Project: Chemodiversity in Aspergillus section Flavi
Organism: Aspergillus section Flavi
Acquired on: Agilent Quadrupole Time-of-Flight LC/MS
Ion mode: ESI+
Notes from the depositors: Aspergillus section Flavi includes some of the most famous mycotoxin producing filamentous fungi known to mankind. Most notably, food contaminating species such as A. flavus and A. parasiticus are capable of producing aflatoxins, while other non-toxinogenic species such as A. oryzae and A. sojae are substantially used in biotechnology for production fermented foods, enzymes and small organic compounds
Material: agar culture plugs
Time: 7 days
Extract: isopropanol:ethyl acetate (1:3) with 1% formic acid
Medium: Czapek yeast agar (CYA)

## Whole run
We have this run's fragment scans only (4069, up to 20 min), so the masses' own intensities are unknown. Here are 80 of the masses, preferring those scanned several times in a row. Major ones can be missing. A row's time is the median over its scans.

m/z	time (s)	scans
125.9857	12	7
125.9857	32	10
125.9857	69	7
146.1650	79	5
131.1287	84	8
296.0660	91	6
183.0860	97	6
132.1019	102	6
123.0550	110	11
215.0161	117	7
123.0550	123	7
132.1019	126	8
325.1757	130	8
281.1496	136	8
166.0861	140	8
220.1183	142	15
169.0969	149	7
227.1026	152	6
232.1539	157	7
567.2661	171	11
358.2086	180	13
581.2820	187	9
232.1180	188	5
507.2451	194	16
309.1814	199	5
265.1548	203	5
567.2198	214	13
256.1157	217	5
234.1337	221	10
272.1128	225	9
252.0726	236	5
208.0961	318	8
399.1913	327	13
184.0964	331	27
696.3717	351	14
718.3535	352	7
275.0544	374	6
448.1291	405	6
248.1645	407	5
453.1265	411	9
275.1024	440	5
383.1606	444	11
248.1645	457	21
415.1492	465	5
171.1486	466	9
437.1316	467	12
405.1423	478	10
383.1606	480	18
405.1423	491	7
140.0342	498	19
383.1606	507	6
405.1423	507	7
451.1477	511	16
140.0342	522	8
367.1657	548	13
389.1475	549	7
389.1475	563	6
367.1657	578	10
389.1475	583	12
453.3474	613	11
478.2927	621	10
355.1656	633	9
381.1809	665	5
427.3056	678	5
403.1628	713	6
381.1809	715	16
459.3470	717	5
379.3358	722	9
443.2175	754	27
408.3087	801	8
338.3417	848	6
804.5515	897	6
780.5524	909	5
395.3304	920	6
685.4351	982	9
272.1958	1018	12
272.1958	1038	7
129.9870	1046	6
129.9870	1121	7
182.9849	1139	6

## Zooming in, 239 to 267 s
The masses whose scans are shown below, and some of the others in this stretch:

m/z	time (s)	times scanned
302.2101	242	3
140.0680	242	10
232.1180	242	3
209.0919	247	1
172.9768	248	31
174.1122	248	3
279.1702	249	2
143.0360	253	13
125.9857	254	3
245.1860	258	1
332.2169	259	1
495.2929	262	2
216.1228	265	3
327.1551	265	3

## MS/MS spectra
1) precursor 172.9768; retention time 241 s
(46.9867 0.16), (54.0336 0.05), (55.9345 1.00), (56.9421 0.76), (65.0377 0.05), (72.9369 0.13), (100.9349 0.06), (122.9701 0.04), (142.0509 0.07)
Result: Likely inorganic or metal-containing ion. Estimated probability 0.80.

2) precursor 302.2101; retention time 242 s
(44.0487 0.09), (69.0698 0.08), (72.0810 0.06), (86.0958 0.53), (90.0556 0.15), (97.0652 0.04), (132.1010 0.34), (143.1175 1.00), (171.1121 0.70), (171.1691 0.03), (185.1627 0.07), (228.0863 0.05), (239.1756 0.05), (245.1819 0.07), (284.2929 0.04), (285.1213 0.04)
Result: Fragments with one fitting formula: 86.0958 C5H12N+, 72.0810 C4H10N+, 69.0698 C5H9+, 44.0487 C2H6N+.

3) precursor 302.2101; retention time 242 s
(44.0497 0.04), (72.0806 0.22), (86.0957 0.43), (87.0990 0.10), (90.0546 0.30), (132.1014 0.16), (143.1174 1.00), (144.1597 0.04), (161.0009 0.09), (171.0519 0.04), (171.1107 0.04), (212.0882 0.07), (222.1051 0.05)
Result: Fragments with one fitting formula: 132.1014 C6H14NO2+, 90.0546 C3H8NO2+, 86.0957 C5H12N+, 72.0806 C4H10N+.

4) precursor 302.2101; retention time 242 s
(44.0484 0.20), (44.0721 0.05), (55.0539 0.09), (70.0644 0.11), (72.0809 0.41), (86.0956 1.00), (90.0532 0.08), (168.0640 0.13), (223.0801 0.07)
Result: Formula candidates: C19H28NO2+ 0.39. Fragments with one fitting formula: 86.0956 C5H12N+, 72.0809 C4H10N+, 70.0644 C4H8N+, 55.0539 C4H7+.

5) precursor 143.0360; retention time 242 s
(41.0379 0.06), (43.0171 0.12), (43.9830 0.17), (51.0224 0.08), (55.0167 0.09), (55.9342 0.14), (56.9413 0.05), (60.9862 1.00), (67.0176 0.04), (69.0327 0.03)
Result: Fragments with one fitting formula: 51.0224 C4H3+, 41.0379 C3H5+.

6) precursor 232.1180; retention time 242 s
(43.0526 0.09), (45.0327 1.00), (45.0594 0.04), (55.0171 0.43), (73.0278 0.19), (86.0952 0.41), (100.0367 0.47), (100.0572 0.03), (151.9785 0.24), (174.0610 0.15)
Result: Peaks explained: 86.0952 C5H12N+, 73.0278 C3H5O2+, 55.0171 C3H3O+, 45.0327 C2H5O+. Ion C10H18NO5+, likely [M+H]+ of C10H17NO5; structure open. Estimated probability 0.71.
Structure candidates for C10H17NO5 [M+H]+, most likely first: N-succinyl-leucine, CC(C)CC(NC(=O)CCC(=O)O)C(=O)O: 22% | ethyl 3-[(2-ethoxy-2-oxoethyl)-formylamino]propanoate, CCOC(=O)CCN(C=O)CC(=O)OCC: 15% | 2-(3-carboxypropanoylamino)-3-methylpentanoic acid, CCC(C)C(NC(=O)CCC(=O)O)C(=O)O: 9% | other: 54%

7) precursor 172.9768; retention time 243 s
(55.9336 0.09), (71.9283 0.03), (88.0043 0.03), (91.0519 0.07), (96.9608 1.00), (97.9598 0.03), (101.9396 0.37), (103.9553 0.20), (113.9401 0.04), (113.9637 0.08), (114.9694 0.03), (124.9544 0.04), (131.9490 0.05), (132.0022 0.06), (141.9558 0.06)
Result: Likely inorganic or metal-containing ion. Estimated probability 0.80.

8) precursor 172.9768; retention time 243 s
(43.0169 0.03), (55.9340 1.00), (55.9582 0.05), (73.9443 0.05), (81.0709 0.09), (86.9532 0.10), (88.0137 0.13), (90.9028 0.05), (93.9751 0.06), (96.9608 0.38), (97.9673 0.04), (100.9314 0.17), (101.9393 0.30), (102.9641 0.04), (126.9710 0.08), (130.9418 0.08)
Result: Likely inorganic or metal-containing ion. Estimated probability 0.80.

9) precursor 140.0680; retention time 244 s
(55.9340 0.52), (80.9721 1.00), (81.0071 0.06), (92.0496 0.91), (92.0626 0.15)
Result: Best ion formula, uncertain: C5H11NNaO2+. This scan alone may not settle the call. Some main peaks are unassigned, so the spectrum may be mixed.

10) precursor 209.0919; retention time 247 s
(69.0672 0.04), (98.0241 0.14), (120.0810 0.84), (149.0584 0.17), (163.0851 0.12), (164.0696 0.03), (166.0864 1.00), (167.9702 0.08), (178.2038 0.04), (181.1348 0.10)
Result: Assigned ions: 166.0864 C9H12NO2+, 149.0584 C9H9O2+, 120.0810 C8H10N+, 98.0241 C4H4NO2+. [M+H]+ of C10H12N2O3, probably N-carbamoylphenylalanine, NC(=O)NC(Cc1ccccc1)C(=O)O. Estimated probability 0.73. Class: Carboxylic acids and derivatives.
Structure candidates for C10H12N2O3 [M+H]+, most likely first: N-carbamoylphenylalanine, NC(=O)NC(Cc1ccccc1)C(=O)O: 73% | other: 27%

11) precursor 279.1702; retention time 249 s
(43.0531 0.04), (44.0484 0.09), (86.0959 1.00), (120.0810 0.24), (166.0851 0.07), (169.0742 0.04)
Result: Characteristic ions: 120.0810 phenylalanine immonium, 86.0959 leucine/isoleucine immonium. Neutral formula C15H22N2O3 ([M+H]+); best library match H-Leu-Phe-OH, SMILES CC(C)CC(N)C(=O)NC(Cc1ccccc1)C(=O)O. Isomers are not excluded. Belongs to Organic acids and derivatives / Carboxylic acids and derivatives.

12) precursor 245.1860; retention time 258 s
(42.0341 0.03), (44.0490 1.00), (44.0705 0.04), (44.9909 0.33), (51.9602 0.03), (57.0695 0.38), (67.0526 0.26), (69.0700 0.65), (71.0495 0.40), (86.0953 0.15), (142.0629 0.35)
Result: Assigned product ions: 69.0700 C5H9+, 44.0490 C2H6N+. The ion is C12H25N2O3+. Estimated probability 0.97.

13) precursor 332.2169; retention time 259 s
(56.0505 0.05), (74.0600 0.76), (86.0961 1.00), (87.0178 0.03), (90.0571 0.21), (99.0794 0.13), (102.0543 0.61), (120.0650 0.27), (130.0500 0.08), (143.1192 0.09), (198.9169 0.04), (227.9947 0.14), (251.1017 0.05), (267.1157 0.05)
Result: Assigned ions: 86.0961 C5H12N+, 74.0600 C3H8NO+. Ion C15H30N3O5+, likely [M+H]+ of C15H29N3O5; structure open. Estimated probability 0.95. Class: Carboxylic acids and derivatives.

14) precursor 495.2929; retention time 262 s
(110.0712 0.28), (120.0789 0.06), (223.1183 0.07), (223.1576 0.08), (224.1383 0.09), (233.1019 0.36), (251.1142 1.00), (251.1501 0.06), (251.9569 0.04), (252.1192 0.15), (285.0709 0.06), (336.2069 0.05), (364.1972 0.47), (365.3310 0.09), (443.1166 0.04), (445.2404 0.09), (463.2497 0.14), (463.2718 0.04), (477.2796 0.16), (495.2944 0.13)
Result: Assigned ions: 477.2796 C23H37N6O5+, 364.1972 C17H26N5O4+, 224.1383 C11H18N3O2+, 110.0712 C5H8N3+. Best ion formula, uncertain: C23H39N6O6+. Estimated probability 0.74.
Structure candidates for C23H38N6O6 [M+H]+, most likely first: CC(C)CC(NC(=O)C(CC(C)C)NC(=O)C(Cc1cnc[nH]1)NC(=O)C1CC(O)CN1)C(=O)O (in silico): 18% | other: 82%

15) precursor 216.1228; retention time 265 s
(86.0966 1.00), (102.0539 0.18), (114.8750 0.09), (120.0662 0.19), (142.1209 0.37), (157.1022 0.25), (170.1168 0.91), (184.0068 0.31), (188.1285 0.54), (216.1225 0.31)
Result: The ion is C10H18NO4+. This scan alone may not settle the call. Estimated probability 0.97.

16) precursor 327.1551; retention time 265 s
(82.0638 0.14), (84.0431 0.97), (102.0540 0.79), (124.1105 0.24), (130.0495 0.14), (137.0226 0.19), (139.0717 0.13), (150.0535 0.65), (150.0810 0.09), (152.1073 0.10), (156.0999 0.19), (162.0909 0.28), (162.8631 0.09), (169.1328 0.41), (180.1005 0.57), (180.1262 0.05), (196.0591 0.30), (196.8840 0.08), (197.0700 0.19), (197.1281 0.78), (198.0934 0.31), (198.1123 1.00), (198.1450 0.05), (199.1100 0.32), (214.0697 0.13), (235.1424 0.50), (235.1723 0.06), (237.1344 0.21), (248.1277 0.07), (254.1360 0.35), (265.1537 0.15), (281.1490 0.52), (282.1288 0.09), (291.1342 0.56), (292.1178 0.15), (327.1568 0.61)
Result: Precursor loses H2O + NH3 to 292.1178, 2 H2O to 291.1342, CH2O2 to 281.1490, C5H7NO3 to 198.1123. Fragments with one fitting formula: 130.0495 C5H8NO3+, 102.0540 C4H8NO2+.

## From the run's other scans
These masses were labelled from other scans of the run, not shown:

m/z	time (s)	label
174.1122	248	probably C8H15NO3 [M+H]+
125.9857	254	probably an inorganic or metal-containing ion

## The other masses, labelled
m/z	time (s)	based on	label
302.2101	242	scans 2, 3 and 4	unassigned
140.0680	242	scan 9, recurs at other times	tentatively C5H11NNaO2+ (the spectrum may be mixed) (perhaps background, or a peak's tail)
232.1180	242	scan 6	probably C10H17NO5 [M+H]+
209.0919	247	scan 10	likely N-carbamoylphenylalanine, C10H12N2O3 [M+H]+
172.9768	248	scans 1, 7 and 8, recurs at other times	probably an inorganic or metal-containing ion (perhaps background, or a peak's tail)
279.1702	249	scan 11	putatively H-Leu-Phe-OH or an isomer, C15H22N2O3 [M+H]+
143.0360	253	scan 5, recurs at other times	unassigned (perhaps background, or a peak's tail)
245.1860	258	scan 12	C12H25N2O3+
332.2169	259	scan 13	probably C15H29N3O5 [M+H]+
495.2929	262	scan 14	tentatively C23H39N6O6+
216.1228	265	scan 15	probably C10H18NO4+
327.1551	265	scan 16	unassigned